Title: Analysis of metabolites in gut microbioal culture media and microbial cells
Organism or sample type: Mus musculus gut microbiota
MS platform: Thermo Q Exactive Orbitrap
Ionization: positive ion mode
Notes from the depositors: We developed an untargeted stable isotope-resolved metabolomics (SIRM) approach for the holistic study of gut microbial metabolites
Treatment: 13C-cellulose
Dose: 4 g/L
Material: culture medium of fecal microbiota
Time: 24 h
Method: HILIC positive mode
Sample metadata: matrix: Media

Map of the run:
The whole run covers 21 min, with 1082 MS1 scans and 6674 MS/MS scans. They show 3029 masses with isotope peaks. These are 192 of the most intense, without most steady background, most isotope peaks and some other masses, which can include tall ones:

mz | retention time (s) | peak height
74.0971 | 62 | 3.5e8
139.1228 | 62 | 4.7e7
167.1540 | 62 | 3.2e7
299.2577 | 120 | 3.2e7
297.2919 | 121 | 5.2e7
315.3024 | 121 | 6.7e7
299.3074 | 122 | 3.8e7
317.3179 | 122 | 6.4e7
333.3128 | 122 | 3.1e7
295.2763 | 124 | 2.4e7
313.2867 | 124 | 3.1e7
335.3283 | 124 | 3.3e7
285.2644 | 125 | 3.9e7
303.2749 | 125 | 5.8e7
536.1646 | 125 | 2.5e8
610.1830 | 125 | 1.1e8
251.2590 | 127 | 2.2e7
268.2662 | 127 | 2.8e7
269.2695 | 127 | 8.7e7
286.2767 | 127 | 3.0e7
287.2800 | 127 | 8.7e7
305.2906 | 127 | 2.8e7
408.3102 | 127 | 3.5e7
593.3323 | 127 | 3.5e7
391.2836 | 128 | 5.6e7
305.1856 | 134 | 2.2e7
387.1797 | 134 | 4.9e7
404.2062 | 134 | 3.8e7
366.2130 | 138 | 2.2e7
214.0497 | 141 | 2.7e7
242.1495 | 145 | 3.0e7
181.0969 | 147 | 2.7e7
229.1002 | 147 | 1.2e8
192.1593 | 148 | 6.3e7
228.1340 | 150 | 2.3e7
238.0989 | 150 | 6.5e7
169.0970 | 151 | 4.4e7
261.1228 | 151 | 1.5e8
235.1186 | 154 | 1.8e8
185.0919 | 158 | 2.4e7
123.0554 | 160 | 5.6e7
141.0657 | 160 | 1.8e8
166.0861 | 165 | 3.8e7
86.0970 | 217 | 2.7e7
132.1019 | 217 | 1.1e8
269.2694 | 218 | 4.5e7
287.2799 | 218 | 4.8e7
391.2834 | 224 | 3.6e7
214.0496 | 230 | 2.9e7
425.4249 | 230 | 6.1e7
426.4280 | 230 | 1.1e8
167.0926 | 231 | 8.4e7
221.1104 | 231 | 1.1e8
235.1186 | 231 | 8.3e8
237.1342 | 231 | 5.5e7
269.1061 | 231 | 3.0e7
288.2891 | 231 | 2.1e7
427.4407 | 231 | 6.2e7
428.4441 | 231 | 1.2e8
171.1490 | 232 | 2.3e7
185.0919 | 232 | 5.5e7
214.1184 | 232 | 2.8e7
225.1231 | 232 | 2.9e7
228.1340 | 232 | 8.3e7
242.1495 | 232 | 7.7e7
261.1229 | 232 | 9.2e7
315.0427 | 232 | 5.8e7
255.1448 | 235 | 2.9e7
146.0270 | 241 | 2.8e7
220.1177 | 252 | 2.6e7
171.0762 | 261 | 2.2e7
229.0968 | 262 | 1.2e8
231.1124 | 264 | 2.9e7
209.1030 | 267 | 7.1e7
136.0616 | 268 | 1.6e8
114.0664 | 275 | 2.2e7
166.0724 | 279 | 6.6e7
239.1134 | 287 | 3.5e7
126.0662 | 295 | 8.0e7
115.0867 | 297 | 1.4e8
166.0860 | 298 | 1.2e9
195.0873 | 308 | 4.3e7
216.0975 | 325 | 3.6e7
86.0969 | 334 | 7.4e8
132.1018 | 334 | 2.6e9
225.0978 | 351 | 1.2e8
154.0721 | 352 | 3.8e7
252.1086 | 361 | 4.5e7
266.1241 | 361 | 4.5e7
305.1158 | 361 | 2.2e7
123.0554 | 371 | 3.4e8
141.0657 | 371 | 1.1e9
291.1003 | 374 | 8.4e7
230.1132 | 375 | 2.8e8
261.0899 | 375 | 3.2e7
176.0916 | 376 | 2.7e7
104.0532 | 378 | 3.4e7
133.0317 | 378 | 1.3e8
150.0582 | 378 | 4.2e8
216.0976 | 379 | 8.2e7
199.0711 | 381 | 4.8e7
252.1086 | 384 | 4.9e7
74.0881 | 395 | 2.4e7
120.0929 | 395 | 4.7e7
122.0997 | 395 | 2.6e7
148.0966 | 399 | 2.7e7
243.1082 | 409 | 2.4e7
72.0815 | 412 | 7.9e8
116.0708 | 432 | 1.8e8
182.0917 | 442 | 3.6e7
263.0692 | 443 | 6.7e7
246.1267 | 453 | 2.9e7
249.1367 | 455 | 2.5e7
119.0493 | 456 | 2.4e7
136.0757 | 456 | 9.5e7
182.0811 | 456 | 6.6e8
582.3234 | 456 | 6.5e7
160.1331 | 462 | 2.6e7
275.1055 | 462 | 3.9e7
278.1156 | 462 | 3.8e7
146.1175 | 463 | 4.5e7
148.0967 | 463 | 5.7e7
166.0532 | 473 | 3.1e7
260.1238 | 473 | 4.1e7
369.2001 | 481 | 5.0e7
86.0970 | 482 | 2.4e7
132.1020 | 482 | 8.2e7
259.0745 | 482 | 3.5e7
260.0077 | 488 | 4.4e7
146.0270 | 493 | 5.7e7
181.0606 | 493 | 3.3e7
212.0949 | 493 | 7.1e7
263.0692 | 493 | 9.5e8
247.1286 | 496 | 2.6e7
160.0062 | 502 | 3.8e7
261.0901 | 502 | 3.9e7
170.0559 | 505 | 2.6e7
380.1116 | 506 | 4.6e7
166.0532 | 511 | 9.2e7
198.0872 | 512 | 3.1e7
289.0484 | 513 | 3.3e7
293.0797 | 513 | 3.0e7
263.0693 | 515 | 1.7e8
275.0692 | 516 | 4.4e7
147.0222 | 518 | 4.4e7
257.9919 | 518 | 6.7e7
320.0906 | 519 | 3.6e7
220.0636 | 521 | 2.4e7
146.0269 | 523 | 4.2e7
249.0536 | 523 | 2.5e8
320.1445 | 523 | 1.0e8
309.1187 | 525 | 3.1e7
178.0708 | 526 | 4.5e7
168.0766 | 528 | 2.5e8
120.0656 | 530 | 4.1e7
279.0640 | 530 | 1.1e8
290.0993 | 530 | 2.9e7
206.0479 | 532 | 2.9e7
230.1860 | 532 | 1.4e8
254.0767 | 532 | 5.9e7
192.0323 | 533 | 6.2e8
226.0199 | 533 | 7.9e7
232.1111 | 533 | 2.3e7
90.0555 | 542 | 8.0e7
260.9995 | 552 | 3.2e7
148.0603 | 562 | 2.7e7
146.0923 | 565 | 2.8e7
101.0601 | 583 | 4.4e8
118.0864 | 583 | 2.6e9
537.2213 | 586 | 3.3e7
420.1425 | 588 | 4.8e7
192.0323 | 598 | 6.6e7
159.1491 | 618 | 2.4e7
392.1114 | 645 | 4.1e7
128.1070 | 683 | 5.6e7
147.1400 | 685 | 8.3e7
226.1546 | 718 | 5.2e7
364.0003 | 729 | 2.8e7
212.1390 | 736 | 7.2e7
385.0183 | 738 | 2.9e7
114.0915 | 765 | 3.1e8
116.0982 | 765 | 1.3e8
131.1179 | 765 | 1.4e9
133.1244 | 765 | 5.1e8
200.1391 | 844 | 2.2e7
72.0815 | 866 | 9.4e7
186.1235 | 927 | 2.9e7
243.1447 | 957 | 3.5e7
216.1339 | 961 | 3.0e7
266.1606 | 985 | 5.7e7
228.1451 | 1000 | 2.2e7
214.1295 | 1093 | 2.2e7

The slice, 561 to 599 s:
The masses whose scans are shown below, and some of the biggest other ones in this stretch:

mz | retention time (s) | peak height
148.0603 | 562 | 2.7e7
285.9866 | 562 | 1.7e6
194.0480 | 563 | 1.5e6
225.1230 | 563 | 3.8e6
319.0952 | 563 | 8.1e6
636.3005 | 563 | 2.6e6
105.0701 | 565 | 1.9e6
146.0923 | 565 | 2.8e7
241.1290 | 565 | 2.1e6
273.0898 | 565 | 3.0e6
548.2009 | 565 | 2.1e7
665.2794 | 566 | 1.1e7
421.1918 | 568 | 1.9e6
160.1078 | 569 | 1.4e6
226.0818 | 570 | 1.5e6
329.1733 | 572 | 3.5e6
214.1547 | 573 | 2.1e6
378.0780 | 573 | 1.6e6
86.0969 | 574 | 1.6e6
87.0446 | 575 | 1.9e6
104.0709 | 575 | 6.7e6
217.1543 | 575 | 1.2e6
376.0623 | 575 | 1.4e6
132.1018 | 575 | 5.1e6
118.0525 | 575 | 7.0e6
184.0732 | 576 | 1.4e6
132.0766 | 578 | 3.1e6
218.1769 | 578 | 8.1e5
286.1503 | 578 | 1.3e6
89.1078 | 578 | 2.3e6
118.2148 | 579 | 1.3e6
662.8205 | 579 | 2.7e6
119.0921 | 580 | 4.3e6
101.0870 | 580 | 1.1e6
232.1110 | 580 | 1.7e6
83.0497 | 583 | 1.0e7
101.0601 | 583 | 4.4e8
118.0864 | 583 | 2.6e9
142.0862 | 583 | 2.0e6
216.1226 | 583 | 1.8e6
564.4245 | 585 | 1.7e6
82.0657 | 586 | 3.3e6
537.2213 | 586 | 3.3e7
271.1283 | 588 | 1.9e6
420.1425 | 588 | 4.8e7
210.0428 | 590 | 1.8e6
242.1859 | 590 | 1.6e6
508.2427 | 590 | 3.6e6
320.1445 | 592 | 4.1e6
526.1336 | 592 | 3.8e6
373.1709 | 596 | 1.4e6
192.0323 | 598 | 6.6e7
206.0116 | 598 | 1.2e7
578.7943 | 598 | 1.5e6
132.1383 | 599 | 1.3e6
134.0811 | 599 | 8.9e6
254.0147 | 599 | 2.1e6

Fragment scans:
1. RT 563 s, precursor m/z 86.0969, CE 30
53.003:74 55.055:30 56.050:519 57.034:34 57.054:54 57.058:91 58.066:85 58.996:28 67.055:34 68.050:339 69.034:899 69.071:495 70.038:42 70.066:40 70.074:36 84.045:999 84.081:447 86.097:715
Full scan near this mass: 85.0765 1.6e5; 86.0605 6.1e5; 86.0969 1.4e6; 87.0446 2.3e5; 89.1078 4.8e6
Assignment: Best ion formula, uncertain: C5H12N+.

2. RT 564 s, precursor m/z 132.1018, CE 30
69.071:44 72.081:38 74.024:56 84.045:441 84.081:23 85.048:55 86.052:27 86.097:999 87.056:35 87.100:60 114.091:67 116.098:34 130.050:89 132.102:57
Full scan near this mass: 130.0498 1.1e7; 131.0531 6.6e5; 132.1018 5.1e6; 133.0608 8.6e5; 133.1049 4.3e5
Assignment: Likely formula C6H13NO2 ([M+H]+, ion C6H14NO2+). Confidence 0.94.
Ranked candidates for C6H13NO2 [M+H]+: Leucine, CC(C)CC(N)C(=O)O: 31% | Isoleucine, CCC(C)C(N)C(=O)O: 5% | other: 64%
Annotated peaks: 69.071 = C5H9+ (loss of CH5NO2) | 74.024 = C2H4NO2+ (loss of C4H10) | 84.045 = C4H6NO+ | 86.097 = C5H12N+ (loss of CH2O2) | 114.091 = C6H12NO+ (loss of H2O) | 132.102 = C6H14NO2+ precursor

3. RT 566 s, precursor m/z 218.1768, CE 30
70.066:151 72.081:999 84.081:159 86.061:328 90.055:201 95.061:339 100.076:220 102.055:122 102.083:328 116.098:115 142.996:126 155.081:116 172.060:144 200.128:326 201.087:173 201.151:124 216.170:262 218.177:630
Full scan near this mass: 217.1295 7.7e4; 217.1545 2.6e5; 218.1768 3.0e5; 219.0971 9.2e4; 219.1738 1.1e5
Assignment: Precursor loses NH3 to 201.151. Fragments with one fitting formula: 102.055 C4H8NO2+, 100.076 C5H10NO+, 90.055 C3H8NO2+, 86.061 C4H8NO+, 84.081 C5H10N+, 72.081 C4H10N+, 70.066 C4H8N+. Formula: undetermined. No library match.

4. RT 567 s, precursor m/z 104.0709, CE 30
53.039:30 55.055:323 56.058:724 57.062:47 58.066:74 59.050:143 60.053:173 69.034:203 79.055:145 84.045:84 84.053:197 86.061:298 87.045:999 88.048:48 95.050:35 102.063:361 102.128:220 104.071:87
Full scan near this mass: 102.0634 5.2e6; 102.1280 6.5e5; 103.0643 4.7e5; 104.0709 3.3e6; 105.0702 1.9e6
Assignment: Ion formula C4H10NO2+; adduct and structure open.

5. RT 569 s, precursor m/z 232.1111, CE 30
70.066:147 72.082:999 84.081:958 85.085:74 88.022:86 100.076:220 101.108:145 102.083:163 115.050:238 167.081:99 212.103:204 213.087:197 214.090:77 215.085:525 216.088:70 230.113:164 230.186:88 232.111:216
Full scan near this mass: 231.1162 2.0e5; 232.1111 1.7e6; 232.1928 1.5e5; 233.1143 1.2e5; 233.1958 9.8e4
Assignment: Best ion formula, uncertain: C9H16N3O4+. The selected precursor is its M+2 isotope peak. Confidence 0.75.

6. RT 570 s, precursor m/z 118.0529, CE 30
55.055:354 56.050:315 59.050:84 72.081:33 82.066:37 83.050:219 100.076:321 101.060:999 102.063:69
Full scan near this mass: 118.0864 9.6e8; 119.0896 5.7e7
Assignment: Fragments with one fitting formula: 56.050 C3H6N+, 55.055 C4H7+. Formula: undetermined. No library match. The spectrum may be mixed.

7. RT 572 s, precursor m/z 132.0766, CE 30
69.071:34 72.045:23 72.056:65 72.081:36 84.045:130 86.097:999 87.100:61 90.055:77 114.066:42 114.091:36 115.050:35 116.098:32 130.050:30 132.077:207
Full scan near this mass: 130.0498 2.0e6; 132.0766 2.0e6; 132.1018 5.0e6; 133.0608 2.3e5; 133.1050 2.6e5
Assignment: Ion formula C4H10N3O2+; adduct and structure open. Some main peaks are unassigned, so the spectrum may be mixed. The spectrum may be mixed.

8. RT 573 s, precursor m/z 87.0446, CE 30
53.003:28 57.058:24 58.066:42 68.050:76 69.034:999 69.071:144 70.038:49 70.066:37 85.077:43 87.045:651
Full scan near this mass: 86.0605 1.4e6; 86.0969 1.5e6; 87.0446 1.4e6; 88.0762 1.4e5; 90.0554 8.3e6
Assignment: Appears at about the same time as scan 4, whose fragments include this mass, so it may be a piece formed before the scan. From this scan alone: Best ion formula, uncertain: C4H7O2+. Confidence 0.83.
Annotated peaks: 69.034 = C4H5O+ (loss of H2O) | 87.045 = C4H7O2+ precursor

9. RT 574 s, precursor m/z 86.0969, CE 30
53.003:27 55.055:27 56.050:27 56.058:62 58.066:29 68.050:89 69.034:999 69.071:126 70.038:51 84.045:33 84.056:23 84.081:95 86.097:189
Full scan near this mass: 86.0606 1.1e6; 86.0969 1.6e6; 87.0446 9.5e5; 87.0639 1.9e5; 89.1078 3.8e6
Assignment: Best ion formula, uncertain: C5H12N+. A better scan would help confirm this. Some main peaks are unassigned, so the spectrum may be mixed.

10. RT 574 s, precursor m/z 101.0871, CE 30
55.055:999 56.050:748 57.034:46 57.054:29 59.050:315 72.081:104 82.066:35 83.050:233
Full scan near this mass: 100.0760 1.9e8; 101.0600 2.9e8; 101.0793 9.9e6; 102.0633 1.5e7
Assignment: Formula: undetermined. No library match. The spectrum may be mixed.

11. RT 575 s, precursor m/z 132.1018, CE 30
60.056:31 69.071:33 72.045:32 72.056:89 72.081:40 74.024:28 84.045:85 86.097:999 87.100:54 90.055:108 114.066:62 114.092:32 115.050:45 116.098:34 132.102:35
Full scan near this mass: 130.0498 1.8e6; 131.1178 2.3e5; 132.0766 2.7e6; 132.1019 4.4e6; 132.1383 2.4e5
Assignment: Likely formula C6H13NO2 ([M+H]+, ion C6H14NO2+). Confidence 0.96. Class: Carboxylic acids and derivatives.
Ranked candidates for C6H13NO2 [M+H]+: Leucine, CC(C)CC(N)C(=O)O: 31% | Isoleucine, CCC(C)C(N)C(=O)O: 5% | other: 64%
Annotated peaks: 72.081 = C4H10N+ (loss of C2H4O2) | 84.045 = C4H6NO+ | 86.097 = C5H12N+ (loss of CH2O2) | 90.055 = C3H8NO2+ (loss of C3H6) | 132.102 = C6H14NO2+ precursor

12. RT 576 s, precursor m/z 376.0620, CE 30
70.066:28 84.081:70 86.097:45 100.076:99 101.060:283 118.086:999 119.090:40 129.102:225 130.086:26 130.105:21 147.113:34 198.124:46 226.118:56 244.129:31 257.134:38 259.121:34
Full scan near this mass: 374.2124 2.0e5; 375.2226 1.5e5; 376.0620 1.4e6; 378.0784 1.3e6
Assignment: Fragments with one fitting formula: 118.086 C5H12NO2+, 100.076 C5H10NO+, 84.081 C5H10N+. Ranked ion formulas (unconfirmed): C13H18N3O6S2+, score 0.17. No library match.

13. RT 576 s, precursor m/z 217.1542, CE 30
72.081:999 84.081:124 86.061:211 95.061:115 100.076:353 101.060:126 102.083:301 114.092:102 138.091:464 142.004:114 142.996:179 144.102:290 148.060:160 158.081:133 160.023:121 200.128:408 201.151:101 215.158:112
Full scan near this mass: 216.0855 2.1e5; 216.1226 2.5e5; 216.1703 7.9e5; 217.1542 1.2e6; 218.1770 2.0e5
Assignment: Ion formula C10H21N2O3+; adduct and structure open. Confidence 0.94.
Annotated peaks: 72.081 = C4H10N+ (loss of C6H11NO3) | 84.081 = C5H10N+ (loss of C5H11NO3) | 86.061 = C4H8NO+ (loss of C6H13NO2) | 95.061 = C5H7N2+ | 100.076 = C5H10NO+ (loss of C5H11NO2) | 101.060 = C5H9O2+ (loss of C5H12N2O) | 114.092 = C6H12NO+ (loss of C4H9NO2) | 138.091 = C8H12NO+ | 144.102 = C7H14NO2+ (loss of C3H7NO) | 158.081 = C7H12NO3+ (loss of C3H9N) | 200.128 = C10H18NO3+ (loss of NH3)

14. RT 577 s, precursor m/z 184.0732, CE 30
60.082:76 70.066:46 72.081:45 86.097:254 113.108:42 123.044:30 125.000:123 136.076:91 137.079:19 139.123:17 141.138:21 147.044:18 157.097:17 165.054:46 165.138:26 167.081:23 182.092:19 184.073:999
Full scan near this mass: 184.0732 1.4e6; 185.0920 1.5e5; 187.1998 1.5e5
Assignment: Likely Phosphocholine, C[N+](C)(C)CCOP(=O)([O-])O (C5H15NO4P, [M]+). Confidence 0.90. Class: Organonitrogen compounds.
Ranked candidates for C5H14NO4P [M]+: Phosphocholine, C[N+](C)(C)CCOP(=O)([O-])O: 90% | other: 10%
Annotated peaks: 60.082 = C3H10N+ protonated trimethylamine | 70.066 = C4H8N+ | 72.081 = C4H10N+ (loss of CH5O4P) | 86.097 = C5H12N+ (loss of H3PO4) | 125.000 = C2H6O4P+ (loss of C3H9N) | 184.073 = C5H15NO4P+ precursor

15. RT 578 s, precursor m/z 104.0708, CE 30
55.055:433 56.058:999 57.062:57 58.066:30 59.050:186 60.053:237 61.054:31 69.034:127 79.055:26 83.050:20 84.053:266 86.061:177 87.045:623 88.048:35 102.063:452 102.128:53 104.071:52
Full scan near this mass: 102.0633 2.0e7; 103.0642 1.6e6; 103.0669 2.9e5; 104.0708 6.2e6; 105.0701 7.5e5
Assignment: Ion formula C4H10NO2+; adduct and structure open. Some main peaks are unassigned, so the spectrum may be mixed.

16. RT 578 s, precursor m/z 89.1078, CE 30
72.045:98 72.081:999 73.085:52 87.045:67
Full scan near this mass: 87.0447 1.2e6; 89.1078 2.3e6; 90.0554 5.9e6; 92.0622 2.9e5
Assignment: Likely formula C4H12N2 ([M+H]+, ion C4H13N2+). Confidence 0.88. Class: Organonitrogen compounds.
Ranked candidates for C4H12N2 [M+H]+: Putrescine, NCCCCN: 45% | other: 55%
Annotated peaks: 72.081 = C4H10N+ (loss of NH3)

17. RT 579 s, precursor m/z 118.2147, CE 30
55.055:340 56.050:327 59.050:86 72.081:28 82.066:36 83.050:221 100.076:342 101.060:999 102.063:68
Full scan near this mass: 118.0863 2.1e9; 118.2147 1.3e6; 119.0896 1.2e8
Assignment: Formula: undetermined. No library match. The spectrum may be mixed.

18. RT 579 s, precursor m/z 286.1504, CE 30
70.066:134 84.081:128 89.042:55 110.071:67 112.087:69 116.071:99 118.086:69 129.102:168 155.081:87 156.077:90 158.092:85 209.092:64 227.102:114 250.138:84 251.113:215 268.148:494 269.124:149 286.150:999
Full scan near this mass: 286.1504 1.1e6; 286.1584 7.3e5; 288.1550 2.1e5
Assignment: Best ion formula, uncertain: C11H20N5O4+. Confidence 0.58. Class: Carboxylic acids and derivatives.
Annotated peaks: 70.066 = C4H8N+ | 84.081 = C5H10N+ | 110.071 = C5H8N3+ (loss of C6H12N2O4) | 112.087 = C5H10N3+ (loss of C6H10N2O4) | 116.071 = C5H10NO2+ (loss of C6H10N4O2) | 118.086 = C5H12NO2+ (loss of C6H8N4O2) | 129.102 = C6H13N2O+ (loss of C5H7N3O3) | 155.081 = C7H11N2O2+ (loss of C4H9N3O2) | 156.077 = C6H10N3O2+ (loss of C5H10N2O2) | 158.092 = C6H12N3O2+ (loss of C5H8N2O2) | 209.092 = C10H13N2O3+ (loss of CH7N3O) | 227.102 = C10H15N2O4+ (loss of CH5N3) | 251.113 = C11H15N4O3+ (loss of H2O + NH3) | 269.124 = C11H17N4O4+ (loss of NH3) | 286.150 = C11H20N5O4+ precursor

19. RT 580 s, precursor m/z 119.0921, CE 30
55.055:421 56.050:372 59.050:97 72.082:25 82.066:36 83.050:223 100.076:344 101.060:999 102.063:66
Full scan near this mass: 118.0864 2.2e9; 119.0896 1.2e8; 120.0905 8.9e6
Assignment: Formula: undetermined. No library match.

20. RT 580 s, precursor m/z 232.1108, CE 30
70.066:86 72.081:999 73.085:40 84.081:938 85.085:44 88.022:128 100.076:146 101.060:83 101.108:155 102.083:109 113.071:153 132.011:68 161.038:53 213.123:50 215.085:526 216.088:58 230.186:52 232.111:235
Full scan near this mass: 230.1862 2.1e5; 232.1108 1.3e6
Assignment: Likely formula C9H17N3O2S ([M+H]+, ion C9H18N3O2S+). Confidence 0.75.
Annotated peaks: 70.066 = C4H8N+ (loss of C5H10N2O2S) | 72.081 = C4H10N+ (loss of C5H8N2O2S) | 84.081 = C5H10N+ (loss of C4H8N2O2S) | 88.022 = C3H6NS+ (loss of C6H12N2O2) | 100.076 = C5H10NO+ (loss of C4H8N2OS) | 101.060 = C5H9O2+ (loss of C4H9N3S) | 101.108 = C5H13N2+ (loss of C4H5NO2S) | 113.071 = C5H9N2O+ (loss of C4H9NOS) | 132.011 = C4H6NO2S+ (loss of C5H12N2) | 161.038 = C5H9N2O2S+ (loss of C4H9N) | 215.085 = C9H15N2O2S+ (loss of NH3) | 232.111 = C9H18N3O2S+ precursor

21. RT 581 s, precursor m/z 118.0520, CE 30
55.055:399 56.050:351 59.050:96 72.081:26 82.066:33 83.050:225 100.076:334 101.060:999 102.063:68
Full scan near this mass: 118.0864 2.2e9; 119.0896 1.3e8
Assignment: Fragments with one fitting formula: 59.050 C3H7O+, 56.050 C3H6N+, 55.055 C4H7+. Formula: undetermined. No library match. The spectrum may be mixed.

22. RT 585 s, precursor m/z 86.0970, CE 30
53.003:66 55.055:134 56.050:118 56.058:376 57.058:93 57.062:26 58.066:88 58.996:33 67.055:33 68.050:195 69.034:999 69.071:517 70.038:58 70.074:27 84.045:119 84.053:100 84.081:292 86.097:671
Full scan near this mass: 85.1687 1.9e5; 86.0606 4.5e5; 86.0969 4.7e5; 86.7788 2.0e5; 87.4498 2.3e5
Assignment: Best ion formula, uncertain: C5H12N+. The spectrum may be mixed.

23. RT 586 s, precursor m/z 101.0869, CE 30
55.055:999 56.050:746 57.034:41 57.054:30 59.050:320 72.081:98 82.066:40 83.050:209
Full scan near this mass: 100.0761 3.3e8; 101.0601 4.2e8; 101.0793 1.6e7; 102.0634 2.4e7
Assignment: Formula: undetermined. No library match. The spectrum may be mixed.

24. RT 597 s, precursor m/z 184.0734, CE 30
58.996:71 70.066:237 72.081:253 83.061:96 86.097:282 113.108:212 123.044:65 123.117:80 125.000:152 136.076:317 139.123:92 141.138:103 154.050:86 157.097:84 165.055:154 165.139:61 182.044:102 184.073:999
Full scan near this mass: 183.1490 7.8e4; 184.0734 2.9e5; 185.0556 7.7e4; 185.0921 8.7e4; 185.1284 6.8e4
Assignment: Best ion formula, uncertain: C5H15NO4P+.

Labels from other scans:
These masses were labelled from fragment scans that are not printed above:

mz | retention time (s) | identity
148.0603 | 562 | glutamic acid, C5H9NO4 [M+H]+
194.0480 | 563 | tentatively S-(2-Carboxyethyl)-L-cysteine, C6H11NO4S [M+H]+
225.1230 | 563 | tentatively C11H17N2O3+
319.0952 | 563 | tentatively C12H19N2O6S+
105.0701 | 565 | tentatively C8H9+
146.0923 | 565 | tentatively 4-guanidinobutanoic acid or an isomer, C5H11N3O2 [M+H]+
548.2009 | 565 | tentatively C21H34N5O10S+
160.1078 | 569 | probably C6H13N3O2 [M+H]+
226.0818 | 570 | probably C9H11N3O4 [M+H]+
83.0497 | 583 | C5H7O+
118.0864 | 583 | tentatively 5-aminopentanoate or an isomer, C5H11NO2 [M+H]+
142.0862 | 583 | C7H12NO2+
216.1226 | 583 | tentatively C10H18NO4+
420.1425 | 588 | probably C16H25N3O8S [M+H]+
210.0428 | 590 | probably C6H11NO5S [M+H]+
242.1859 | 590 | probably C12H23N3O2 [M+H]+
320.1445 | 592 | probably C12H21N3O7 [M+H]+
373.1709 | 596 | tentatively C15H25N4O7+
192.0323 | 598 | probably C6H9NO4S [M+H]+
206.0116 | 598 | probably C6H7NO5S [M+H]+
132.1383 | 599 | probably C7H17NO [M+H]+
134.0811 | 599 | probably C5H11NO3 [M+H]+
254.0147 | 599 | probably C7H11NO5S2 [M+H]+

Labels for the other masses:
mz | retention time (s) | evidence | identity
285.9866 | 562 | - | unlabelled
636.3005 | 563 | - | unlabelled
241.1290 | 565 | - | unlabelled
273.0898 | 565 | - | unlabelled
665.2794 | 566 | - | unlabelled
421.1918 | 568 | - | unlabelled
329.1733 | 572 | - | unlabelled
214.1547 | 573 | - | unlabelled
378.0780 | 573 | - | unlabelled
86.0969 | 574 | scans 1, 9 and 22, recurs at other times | tentatively C5H12N+ (perhaps background, or a peak's tail)
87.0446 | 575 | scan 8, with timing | C4H7O2+, probably an in-source fragment of the molecule that gives 104.0709 (C4H10NO2+)
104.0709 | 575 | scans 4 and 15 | probably C4H10NO2+
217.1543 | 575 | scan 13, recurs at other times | C10H21N2O3+ (perhaps background, or a peak's tail)
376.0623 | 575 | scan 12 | unlabelled
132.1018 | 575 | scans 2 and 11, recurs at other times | probably C6H13NO2 [M+H]+ (perhaps background, or a peak's tail)
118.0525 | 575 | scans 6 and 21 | unlabelled
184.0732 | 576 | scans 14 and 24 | likely Phosphocholine, C5H15NO4P [M]+
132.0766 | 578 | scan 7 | probably C4H10N3O2+ (the spectrum may be mixed)
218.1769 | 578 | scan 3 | unlabelled
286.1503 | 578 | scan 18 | tentatively C11H20N5O4+
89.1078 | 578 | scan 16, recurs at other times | probably C4H12N2 [M+H]+ (perhaps background, or a peak's tail)
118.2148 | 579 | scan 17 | unlabelled
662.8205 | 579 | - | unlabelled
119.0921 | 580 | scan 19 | unlabelled
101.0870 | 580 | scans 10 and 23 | unlabelled
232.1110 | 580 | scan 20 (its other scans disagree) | probably C9H17N3O2S [M+H]+
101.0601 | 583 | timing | probably [M+H-NH3]+ of the molecule that gives 118.0864 (tentatively 5-aminopentanoate or an isomer)
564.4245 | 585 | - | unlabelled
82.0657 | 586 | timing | probably [M+H-2H2O]+ of the molecule that gives 118.0864 (tentatively 5-aminopentanoate or an isomer)
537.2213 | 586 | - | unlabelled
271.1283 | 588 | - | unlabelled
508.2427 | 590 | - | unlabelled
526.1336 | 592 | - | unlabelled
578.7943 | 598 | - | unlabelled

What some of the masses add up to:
- At 583 s, 3 masses probably come from one molecule, tentatively 5-aminopentanoate or an isomer (C5H11NO2): 118.0864 [M+H]+, 82.0657 [M+H-2H2O]+ and 101.0601 [M+H-NH3]+.